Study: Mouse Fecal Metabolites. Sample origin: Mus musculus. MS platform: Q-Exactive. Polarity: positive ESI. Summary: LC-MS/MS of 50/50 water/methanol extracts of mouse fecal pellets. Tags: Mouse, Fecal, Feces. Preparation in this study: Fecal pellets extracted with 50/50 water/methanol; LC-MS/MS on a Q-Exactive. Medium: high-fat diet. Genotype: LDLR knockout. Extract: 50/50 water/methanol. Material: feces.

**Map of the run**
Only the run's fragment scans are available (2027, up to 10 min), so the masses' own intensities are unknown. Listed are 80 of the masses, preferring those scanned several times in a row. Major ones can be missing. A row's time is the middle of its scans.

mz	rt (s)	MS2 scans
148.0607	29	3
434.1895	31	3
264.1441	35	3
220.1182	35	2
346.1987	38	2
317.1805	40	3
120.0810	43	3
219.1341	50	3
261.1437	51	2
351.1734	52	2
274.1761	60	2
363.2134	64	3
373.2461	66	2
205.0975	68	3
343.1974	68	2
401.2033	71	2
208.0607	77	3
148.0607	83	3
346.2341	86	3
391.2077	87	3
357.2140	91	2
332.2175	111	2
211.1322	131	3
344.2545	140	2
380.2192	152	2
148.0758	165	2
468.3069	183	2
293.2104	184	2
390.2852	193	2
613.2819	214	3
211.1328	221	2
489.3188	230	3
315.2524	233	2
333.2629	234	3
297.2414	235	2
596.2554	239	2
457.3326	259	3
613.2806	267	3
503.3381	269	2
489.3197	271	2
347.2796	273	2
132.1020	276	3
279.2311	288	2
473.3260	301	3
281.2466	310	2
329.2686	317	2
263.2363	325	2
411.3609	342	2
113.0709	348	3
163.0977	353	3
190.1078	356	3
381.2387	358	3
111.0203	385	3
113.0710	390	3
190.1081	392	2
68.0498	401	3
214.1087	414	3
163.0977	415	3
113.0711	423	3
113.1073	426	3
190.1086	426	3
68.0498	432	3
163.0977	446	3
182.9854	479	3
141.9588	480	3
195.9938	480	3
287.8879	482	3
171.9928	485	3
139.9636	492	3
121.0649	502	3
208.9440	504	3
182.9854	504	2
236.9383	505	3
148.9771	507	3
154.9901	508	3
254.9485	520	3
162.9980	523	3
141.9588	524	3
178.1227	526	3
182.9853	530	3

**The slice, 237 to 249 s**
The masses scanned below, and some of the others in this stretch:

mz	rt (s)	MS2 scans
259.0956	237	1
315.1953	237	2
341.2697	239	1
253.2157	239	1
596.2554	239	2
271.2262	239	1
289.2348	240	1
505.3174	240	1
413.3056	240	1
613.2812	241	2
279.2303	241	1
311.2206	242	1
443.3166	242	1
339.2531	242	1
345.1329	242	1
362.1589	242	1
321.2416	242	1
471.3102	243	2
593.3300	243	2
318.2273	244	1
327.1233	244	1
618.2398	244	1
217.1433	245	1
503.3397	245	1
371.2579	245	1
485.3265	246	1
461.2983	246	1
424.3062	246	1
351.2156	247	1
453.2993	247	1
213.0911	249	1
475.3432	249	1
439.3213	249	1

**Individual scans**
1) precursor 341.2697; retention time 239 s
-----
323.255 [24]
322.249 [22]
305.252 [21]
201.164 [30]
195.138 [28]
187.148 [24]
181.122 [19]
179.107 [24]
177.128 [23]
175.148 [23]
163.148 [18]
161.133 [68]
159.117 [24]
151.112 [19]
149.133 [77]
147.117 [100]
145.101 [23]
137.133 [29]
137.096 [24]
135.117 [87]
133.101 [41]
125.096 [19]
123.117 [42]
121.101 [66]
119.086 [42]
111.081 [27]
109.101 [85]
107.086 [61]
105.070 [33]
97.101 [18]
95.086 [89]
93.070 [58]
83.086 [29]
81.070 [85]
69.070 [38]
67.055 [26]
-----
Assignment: Composition C20H37O4+; not identified further.
Fragment ions:
195.138 = C12H19O2+
187.148 = C14H19+
181.122 = C11H17O2+
179.107 = C11H15O2+
177.128 = C12H17O+
175.148 = C13H19+
163.148 = C12H19+
161.133 = C12H17+
159.117 = C12H15+
151.112 = C10H15O+
149.133 = C11H17+
147.117 = C11H15+
145.101 = C11H13+
137.133 = C10H17+
137.096 = C9H13O+
135.117 = C10H15+
133.101 = C10H13+
125.096 = C8H13O+
123.117 = C9H15+
119.086 = C9H11+
111.081 = C7H11O+
109.101 = C8H13+
107.086 = C8H11+
105.070 = C8H9+
97.101 = C7H13+
95.086 = C7H11+
93.070 = C7H9+
83.086 = C6H11+
81.070 = C6H9+
69.070 = C5H9+
67.055 = C5H7+

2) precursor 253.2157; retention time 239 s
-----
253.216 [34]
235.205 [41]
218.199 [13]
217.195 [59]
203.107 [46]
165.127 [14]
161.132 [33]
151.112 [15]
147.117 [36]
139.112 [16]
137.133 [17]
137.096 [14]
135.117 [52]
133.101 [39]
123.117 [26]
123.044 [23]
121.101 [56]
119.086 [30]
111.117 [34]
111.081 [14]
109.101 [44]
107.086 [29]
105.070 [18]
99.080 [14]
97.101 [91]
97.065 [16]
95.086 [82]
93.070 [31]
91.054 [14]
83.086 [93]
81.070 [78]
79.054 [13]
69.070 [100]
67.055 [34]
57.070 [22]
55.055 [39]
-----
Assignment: Composition C16H29O2+; not identified further. Class: Fatty Acyls.
Fragment ions:
253.216 = C16H29O2+ (precursor)
235.205 = C16H27O+ loss of H2O
217.195 = C16H25+ loss of 2 H2O
165.127 = C11H17O+ loss of C5H12O
151.112 = C10H15O+
139.112 = C9H15O+
137.133 = C10H17+
137.096 = C9H13O+
135.117 = C10H15+
133.101 = C10H13+
123.117 = C9H15+
119.086 = C9H11+
111.117 = C8H15+
111.081 = C7H11O+
109.101 = C8H13+
107.086 = C8H11+
105.070 = C8H9+
99.080 = C6H11O+
97.101 = C7H13+
97.065 = C6H9O+
95.086 = C7H11+
93.070 = C7H9+
91.054 = C7H7+
83.086 = C6H11+
81.070 = C6H9+
79.054 = C6H7+
69.070 = C5H9+
67.055 = C5H7+
57.070 = C4H9+
55.055 = C4H7+

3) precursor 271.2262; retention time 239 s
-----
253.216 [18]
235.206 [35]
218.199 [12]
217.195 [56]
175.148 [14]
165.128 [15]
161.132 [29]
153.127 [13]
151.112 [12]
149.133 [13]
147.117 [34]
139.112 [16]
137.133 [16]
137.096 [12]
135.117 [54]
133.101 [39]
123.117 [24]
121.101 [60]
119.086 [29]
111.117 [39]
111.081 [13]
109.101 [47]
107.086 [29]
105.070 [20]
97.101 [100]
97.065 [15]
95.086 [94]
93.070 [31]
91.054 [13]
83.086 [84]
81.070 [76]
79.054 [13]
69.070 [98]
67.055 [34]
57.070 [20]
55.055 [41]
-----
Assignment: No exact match. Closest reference: FA 16:1 ([M+H]+ 255.2319), shifted by +15.9949 (+O). Formula C16H30O3, [M+H]+. Likely change: an extra oxygen (hydroxylated or oxidized form). Treat the relationship as a lead only.
Fragment ions:
253.216 = C16H29O2+ loss of H2O
235.206 = C16H27O+ loss of 2 H2O
153.127 = C10H17O+
149.133 = C11H17+
139.112 = C9H15O+
137.133 = C10H17+
137.096 = C9H13O+
135.117 = C10H15+
123.117 = C9H15+
111.117 = C8H15+
111.081 = C7H11O+
109.101 = C8H13+
107.086 = C8H11+
97.101 = C7H13+
97.065 = C6H9O+
95.086 = C7H11+
93.070 = C7H9+
91.054 = C7H7+
83.086 = C6H11+
81.070 = C6H9+
79.054 = C6H7+
69.070 = C5H9+
67.055 = C5H7+
57.070 = C4H9+
55.055 = C4H7+

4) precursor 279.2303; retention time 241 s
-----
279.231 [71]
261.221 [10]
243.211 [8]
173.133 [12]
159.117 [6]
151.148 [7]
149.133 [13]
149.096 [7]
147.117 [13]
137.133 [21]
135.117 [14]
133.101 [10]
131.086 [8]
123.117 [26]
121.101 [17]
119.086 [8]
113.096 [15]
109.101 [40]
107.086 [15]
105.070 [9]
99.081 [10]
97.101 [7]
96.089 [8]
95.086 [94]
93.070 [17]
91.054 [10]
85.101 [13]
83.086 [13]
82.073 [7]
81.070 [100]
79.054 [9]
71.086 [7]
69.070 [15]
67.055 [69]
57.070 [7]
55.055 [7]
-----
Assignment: Composition C18H31O2+; not identified further. Class: Fatty Acyls.
Fragment ions:
279.231 = C18H31O2+ (precursor)
261.221 = C18H29O+ loss of H2O
243.211 = C18H27+ loss of 2 H2O
151.148 = C11H19+
149.133 = C11H17+
149.096 = C10H13O+
147.117 = C11H15+
137.133 = C10H17+
135.117 = C10H15+
133.101 = C10H13+
131.086 = C10H11+
123.117 = C9H15+
119.086 = C9H11+
113.096 = C7H13O+
109.101 = C8H13+
107.086 = C8H11+
105.070 = C8H9+
99.081 = C6H11O+
97.101 = C7H13+
95.086 = C7H11+
93.070 = C7H9+
91.054 = C7H7+
85.101 = C6H13+
83.086 = C6H11+
81.070 = C6H9+
79.054 = C6H7+
71.086 = C5H11+
69.070 = C5H9+
67.055 = C5H7+
57.070 = C4H9+
55.055 = C4H7+

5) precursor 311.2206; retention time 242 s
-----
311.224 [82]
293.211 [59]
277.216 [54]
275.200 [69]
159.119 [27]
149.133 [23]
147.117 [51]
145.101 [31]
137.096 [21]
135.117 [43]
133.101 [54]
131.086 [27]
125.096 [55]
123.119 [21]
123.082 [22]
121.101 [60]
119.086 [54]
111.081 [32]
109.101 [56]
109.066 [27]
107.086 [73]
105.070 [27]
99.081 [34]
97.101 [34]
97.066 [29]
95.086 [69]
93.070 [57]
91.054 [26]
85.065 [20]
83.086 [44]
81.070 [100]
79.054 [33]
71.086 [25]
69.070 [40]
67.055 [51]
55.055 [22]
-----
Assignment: Composition C18H31O4+; not identified further. Class: Fatty Acyls.
Fragment ions:
311.224 = C18H31O4+ (precursor)
293.211 = C18H29O3+ loss of H2O
275.200 = C18H27O2+ loss of 2 H2O
149.133 = C11H17+
147.117 = C11H15+
145.101 = C11H13+
137.096 = C9H13O+
135.117 = C10H15+
133.101 = C10H13+
131.086 = C10H11+
125.096 = C8H13O+
123.082 = C8H11O+
119.086 = C9H11+
111.081 = C7H11O+
109.101 = C8H13+
109.066 = C7H9O+
107.086 = C8H11+
105.070 = C8H9+
99.081 = C6H11O+
97.101 = C7H13+
97.066 = C6H9O+
95.086 = C7H11+
93.070 = C7H9+
91.054 = C7H7+
85.065 = C5H9O+
83.086 = C6H11+
81.070 = C6H9+
79.054 = C6H7+
71.086 = C5H11+
69.070 = C5H9+
67.055 = C5H7+
55.055 = C4H7+

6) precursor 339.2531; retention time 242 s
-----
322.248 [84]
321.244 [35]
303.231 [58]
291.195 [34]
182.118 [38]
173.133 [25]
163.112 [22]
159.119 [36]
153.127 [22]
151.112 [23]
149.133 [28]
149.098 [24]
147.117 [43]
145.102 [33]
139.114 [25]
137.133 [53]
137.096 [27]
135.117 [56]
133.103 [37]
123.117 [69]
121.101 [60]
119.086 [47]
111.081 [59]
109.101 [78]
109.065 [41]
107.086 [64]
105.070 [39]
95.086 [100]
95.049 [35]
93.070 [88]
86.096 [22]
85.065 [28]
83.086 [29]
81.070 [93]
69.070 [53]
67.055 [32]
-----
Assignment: Mass differences fit H2O to 321.244, 2 H2O to 303.231. Fragments with one fitting formula: 149.133 C11H17+, 147.117 C11H15+, 137.133 C10H17+, 135.117 C10H15+, 123.117 C9H15+, 119.086 C9H11+, 109.101 C8H13+, 107.086 C8H11+, 105.070 C8H9+, 93.070 C7H9+, 86.096 C5H12N+, 83.086 C6H11+, 81.070 C6H9+, 69.070 C5H9+, 67.055 C5H7+. Commonly read as 86.096 (leucine or isoleucine immonium), though other structures fit.

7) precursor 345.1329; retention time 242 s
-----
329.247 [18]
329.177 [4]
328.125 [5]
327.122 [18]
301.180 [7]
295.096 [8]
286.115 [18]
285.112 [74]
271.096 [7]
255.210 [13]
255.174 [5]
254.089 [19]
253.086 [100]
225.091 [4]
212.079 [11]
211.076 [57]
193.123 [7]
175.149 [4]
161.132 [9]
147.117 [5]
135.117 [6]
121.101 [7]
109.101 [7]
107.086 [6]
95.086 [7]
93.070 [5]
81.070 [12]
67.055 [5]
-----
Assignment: Likely formula C19H20O6 ([M+H]+, ion C19H21O6+).
Fragment ions:
327.122 = C19H19O5+ loss of H2O
295.096 = C18H15O4+
285.112 = C17H17O4+ loss of C2H4O2
271.096 = C16H15O4+ loss of C3H6O2
253.086 = C16H13O3+ loss of C3H8O3
225.091 = C15H13O2+
211.076 = C14H11O2+
193.123 = C12H17O2+
161.132 = C12H17+
147.117 = C11H15+
135.117 = C10H15+
109.101 = C8H13+
107.086 = C8H11+
95.086 = C7H11+
93.070 = C7H9+
81.070 = C6H9+
67.055 = C5H7+

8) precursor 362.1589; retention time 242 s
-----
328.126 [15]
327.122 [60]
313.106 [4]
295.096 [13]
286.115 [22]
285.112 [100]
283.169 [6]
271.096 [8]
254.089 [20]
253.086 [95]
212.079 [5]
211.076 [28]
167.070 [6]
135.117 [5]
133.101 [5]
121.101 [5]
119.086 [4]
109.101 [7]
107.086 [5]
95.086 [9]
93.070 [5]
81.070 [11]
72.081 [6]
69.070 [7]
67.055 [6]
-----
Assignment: Comes out with scan 7, and the two masses fit one molecule, C19H20O6, as [M+H]+ there and [M+NH4]+ here. That would make the ion C19H24NO6+.
Fragment ions:
327.122 = C19H19O5+ loss of H2O + NH3
313.106 = C18H17O5+
295.096 = C18H15O4+
285.112 = C17H17O4+ loss of C2H7NO2
271.096 = C16H15O4+ loss of C3H9NO2
253.086 = C16H13O3+
211.076 = C14H11O2+
167.070 = C9H11O3+
135.117 = C10H15+
133.101 = C10H13+
119.086 = C9H11+
109.101 = C8H13+
107.086 = C8H11+
95.086 = C7H11+
93.070 = C7H9+
81.070 = C6H9+
69.070 = C5H9+
67.055 = C5H7+

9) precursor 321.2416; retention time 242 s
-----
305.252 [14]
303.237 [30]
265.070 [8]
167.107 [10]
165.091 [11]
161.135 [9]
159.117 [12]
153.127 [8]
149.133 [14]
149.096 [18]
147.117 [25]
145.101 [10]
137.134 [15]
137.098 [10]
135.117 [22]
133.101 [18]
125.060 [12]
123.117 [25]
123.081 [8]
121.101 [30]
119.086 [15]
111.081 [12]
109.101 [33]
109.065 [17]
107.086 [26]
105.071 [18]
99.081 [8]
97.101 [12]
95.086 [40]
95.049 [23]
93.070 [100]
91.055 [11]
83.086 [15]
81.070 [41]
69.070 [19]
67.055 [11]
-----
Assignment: Composition C20H33O3+; not identified further.
Fragment ions:
167.107 = C10H15O2+
165.091 = C10H13O2+
159.117 = C12H15+
153.127 = C10H17O+
149.133 = C11H17+
149.096 = C10H13O+
147.117 = C11H15+
145.101 = C11H13+
135.117 = C10H15+
133.101 = C10H13+
125.060 = C7H9O2+
123.117 = C9H15+
123.081 = C8H11O+
119.086 = C9H11+
111.081 = C7H11O+
109.101 = C8H13+
109.065 = C7H9O+
107.086 = C8H11+
105.071 = C8H9+
99.081 = C6H11O+
97.101 = C7H13+
95.086 = C7H11+
95.049 = C6H7O+
93.070 = C7H9+
91.055 = C7H7+
83.086 = C6H11+
81.070 = C6H9+
69.070 = C5H9+
67.055 = C5H7+

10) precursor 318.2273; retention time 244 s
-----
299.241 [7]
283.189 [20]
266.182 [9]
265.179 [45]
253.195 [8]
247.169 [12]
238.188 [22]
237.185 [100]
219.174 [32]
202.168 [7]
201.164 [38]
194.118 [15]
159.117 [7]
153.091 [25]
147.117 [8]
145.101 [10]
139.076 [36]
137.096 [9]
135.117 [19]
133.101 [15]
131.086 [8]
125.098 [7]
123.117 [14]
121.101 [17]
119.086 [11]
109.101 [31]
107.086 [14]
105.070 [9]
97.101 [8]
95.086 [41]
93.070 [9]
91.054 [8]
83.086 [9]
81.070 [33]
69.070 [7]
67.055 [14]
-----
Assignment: Likely formula C16H28O5 ([M+NH4]+, ion C16H32NO5+).
Fragment ions:
283.189 = C16H27O4+ loss of H2O + NH3
265.179 = C16H25O3+ loss of 2 H2O + NH3
247.169 = C16H23O2+
237.185 = C15H25O2+
219.174 = C15H23O+
201.164 = C15H21+
159.117 = C12H15+
153.091 = C9H13O2+
147.117 = C11H15+
145.101 = C11H13+
139.076 = C8H11O2+
137.096 = C9H13O+
135.117 = C10H15+
133.101 = C10H13+
131.086 = C10H11+
123.117 = C9H15+
119.086 = C9H11+
109.101 = C8H13+
107.086 = C8H11+
105.070 = C8H9+
97.101 = C7H13+
95.086 = C7H11+
93.070 = C7H9+
91.054 = C7H7+
83.086 = C6H11+
81.070 = C6H9+
69.070 = C5H9+
67.055 = C5H7+

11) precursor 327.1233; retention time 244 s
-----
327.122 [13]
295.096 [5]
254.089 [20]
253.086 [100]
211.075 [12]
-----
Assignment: Comes out with scan 7, and the two masses fit one molecule, C19H20O6, as [M+H]+ there and [M+H-H2O]+ here. The ion is then C19H19O5+.
Fragment ions:
327.122 = C19H19O5+ (precursor)
295.096 = C18H15O4+ loss of CH4O
253.086 = C16H13O3+ loss of C3H6O2
211.075 = C14H11O2+

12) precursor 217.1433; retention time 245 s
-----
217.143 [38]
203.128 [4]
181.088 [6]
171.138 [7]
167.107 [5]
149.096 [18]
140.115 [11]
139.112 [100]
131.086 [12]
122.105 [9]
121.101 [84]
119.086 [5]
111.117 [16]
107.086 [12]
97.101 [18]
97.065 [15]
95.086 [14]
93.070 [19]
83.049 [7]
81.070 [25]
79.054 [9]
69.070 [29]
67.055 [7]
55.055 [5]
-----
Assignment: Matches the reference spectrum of 10-Methoxy-10-oxodecanoic acid. Formula C11H20O4, ion [M+H]+, structure COC(=O)CCCCCCCCC(=O)O. Class: Hydroxy acids and derivatives.
Fragment ions:
217.143 = C11H21O4+ (precursor)
203.128 = C10H19O4+ loss of CH2
171.138 = C10H19O2+ loss of CH2O2
167.107 = C10H15O2+
149.096 = C10H13O+
139.112 = C9H15O+ loss of C2H6O3
131.086 = C10H11+
119.086 = C9H11+
111.117 = C8H15+
107.086 = C8H11+
97.101 = C7H13+
97.065 = C6H9O+
95.086 = C7H11+
93.070 = C7H9+
83.049 = C5H7O+
81.070 = C6H9+
79.054 = C6H7+
69.070 = C5H9+
67.055 = C5H7+
55.055 = C4H7+

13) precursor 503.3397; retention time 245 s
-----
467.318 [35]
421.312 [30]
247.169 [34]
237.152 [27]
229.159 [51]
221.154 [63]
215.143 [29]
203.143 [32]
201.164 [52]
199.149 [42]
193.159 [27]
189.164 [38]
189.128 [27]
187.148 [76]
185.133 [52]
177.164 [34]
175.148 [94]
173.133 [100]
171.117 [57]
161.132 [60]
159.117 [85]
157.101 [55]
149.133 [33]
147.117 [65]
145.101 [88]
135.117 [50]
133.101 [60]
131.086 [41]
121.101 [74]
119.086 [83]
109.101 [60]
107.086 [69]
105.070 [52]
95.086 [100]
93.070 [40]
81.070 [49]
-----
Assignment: Level 3: C30H46O6 | [M+H]+ | ilexgeninA or isomer | CC1CCC2(C(=O)O)CCC3(C)C(=CCC4C5(C)CCC(O)C(C)(C(=O)O)C5CCC43C)C2C1(C)O. Class: Lipids and lipid-like molecules / Prenol lipids.
Fragment ions:
467.318 = C30H43O4+ loss of 2 H2O
421.312 = C29H41O2+
247.169 = C16H23O2+
221.154 = C14H21O2+
201.164 = C15H21+
199.149 = C15H19+
193.159 = C13H21O+
189.164 = C14H21+
187.148 = C14H19+
185.133 = C14H17+
177.164 = C13H21+
175.148 = C13H19+
173.133 = C13H17+
171.117 = C13H15+
161.132 = C12H17+
159.117 = C12H15+
157.101 = C12H13+
149.133 = C11H17+
147.117 = C11H15+
145.101 = C11H13+
135.117 = C10H15+
133.101 = C10H13+
131.086 = C10H11+
119.086 = C9H11+
109.101 = C8H13+
107.086 = C8H11+
105.070 = C8H9+
95.086 = C7H11+
93.070 = C7H9+
81.070 = C6H9+

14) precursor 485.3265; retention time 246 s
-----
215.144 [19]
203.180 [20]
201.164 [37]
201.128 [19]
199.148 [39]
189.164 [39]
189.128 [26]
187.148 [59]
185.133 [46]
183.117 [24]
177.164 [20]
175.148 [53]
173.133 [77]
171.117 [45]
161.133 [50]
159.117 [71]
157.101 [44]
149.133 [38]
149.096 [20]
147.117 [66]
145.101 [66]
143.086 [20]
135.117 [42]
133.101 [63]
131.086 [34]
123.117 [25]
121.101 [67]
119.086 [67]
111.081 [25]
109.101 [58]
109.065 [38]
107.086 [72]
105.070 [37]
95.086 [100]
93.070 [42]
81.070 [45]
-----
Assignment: Appears at about the same time as scan 13, and together they fit one molecule, C30H46O6, as [M+H]+ there and [M+H-H2O]+ here. The ion is then C30H45O5+.
Fragment ions:
215.144 = C15H19O+
203.180 = C15H23+
201.164 = C15H21+
201.128 = C14H17O+
199.148 = C15H19+
189.164 = C14H21+
189.128 = C13H17O+
187.148 = C14H19+
185.133 = C14H17+
183.117 = C14H15+
177.164 = C13H21+
175.148 = C13H19+
173.133 = C13H17+
171.117 = C13H15+
161.133 = C12H17+
159.117 = C12H15+
157.101 = C12H13+
149.133 = C11H17+
149.096 = C10H13O+
147.117 = C11H15+
145.101 = C11H13+
143.086 = C11H11+
135.117 = C10H15+
133.101 = C10H13+
131.086 = C10H11+
123.117 = C9H15+
119.086 = C9H11+
111.081 = C7H11O+
109.101 = C8H13+
109.065 = C7H9O+
107.086 = C8H11+
105.070 = C8H9+
95.086 = C7H11+
93.070 = C7H9+
81.070 = C6H9+

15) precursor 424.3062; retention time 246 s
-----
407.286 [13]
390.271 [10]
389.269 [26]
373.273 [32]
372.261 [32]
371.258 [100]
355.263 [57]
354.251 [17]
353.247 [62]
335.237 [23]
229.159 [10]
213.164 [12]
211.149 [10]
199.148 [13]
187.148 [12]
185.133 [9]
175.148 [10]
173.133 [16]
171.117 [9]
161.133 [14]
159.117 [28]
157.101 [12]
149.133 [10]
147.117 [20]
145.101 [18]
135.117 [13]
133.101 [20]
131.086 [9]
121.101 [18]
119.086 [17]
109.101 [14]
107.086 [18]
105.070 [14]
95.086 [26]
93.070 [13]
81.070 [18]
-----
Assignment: Composition C24H42NO5+; not identified further. Class: Steroids and steroid derivatives.
Fragment ions:
389.269 = C24H37O4+ loss of H2O + NH3
371.258 = C24H35O3+ loss of 2 H2O + NH3
353.247 = C24H33O2+
335.237 = C24H31O+
229.159 = C16H21O+
213.164 = C16H21+
211.149 = C16H19+
199.148 = C15H19+
187.148 = C14H19+
185.133 = C14H17+
175.148 = C13H19+
173.133 = C13H17+
171.117 = C13H15+
161.133 = C12H17+
159.117 = C12H15+
157.101 = C12H13+
149.133 = C11H17+
147.117 = C11H15+
145.101 = C11H13+
135.117 = C10H15+
133.101 = C10H13+
131.086 = C10H11+
119.086 = C9H11+
109.101 = C8H13+
107.086 = C8H11+
105.070 = C8H9+
95.086 = C7H11+
93.070 = C7H9+
81.070 = C6H9+

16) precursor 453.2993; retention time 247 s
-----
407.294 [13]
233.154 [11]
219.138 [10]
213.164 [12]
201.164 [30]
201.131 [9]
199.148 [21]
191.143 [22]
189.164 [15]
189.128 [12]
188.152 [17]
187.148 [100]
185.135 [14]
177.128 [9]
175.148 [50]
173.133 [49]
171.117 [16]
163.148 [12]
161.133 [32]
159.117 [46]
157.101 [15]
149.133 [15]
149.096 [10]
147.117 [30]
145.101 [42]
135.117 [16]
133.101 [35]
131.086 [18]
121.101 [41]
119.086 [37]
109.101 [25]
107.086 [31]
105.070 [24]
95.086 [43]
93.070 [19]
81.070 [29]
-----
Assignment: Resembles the [M+H]+ spectrum of a known compound (CC1(C(=O)O)CCC2(C)CCC3(C)C(=C2C1)CC(=O)C1C2(C)CCC(=O)C(C)(C)C2CCC13C, m/z 469.3312); the precursor differs by -CH4. That gives C29H40O4 ([M+H]+). The scaffold is a hypothesis.
Fragment ions:
407.294 = C28H39O2+ loss of CH2O2
199.148 = C15H19+
189.164 = C14H21+
187.148 = C14H19+
177.128 = C12H17O+
175.148 = C13H19+
173.133 = C13H17+
171.117 = C13H15+
163.148 = C12H19+
161.133 = C12H17+
159.117 = C12H15+
157.101 = C12H13+
149.133 = C11H17+
149.096 = C10H13O+
147.117 = C11H15+
145.101 = C11H13+
135.117 = C10H15+
133.101 = C10H13+
131.086 = C10H11+
119.086 = C9H11+
109.101 = C8H13+
107.086 = C8H11+
105.070 = C8H9+
95.086 = C7H11+
93.070 = C7H9+
81.070 = C6H9+

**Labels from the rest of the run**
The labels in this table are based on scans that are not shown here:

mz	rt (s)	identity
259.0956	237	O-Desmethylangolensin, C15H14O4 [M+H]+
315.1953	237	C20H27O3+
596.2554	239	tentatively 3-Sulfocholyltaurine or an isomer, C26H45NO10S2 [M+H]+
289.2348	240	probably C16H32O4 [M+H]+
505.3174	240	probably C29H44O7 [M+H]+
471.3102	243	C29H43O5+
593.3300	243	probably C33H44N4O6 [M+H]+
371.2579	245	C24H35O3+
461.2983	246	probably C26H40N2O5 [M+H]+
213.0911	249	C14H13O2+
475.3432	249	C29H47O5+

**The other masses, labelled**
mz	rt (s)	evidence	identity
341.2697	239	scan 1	C20H37O4+
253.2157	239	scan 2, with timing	probably [M+H-2H2O]+ of the molecule that gives 289.2348 (C16H32O4)
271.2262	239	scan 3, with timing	probably [M+H-H2O]+ of the molecule that gives 289.2348 (C16H32O4)
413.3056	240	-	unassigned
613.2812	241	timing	probably [M+NH4]+ of the molecule that gives 596.2554 (tentatively 3-Sulfocholyltaurine or an isomer)
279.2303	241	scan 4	C18H31O2+
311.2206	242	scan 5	C18H31O4+
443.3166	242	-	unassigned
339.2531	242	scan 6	unassigned
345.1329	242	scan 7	probably C19H20O6 [M+H]+
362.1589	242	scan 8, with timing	probably [M+NH4]+ of the molecule that gives 345.1329 (C19H20O6)
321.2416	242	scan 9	C20H33O3+
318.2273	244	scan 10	probably C16H28O5 [M+NH4]+
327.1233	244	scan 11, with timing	probably [M+H-H2O]+ of the molecule that gives 345.1329 (C19H20O6)
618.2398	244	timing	probably [M+Na]+ of the molecule that gives 596.2554 (tentatively 3-Sulfocholyltaurine or an isomer)
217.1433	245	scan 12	putatively 10-Methoxy-10-oxodecanoic acid, C11H20O4 [M+H]+, usually a lab contaminant
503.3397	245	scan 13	tentatively ilexgeninA or an isomer, C30H46O6 [M+H]+
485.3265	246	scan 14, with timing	probably [M+H-H2O]+ of the molecule that gives 503.3397 (tentatively ilexgeninA or an isomer)
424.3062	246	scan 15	C24H42NO5+
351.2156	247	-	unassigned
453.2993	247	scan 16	probably C29H40O4 [M+H]+
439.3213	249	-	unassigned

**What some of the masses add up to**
- At 239 s, 3 masses probably come from one molecule, tentatively 3-Sulfocholyltaurine or an isomer (C26H45NO10S2): 596.2554 [M+H]+, 618.2398 [M+Na]+ and 613.2812 [M+NH4]+.
- At 240 s, 3 masses probably come from one molecule, C16H32O4: 289.2348 [M+H]+, 271.2262 [M+H-H2O]+ and 253.2157 [M+H-2H2O]+.
- At 242 s, 3 masses probably come from one molecule, C19H20O6: 345.1329 [M+H]+, 362.1589 [M+NH4]+ and 327.1233 [M+H-H2O]+.
- At 245 s, 2 masses probably come from one molecule, tentatively ilexgeninA or an isomer (C30H46O6): 503.3397 [M+H]+ and 485.3265 [M+H-H2O]+.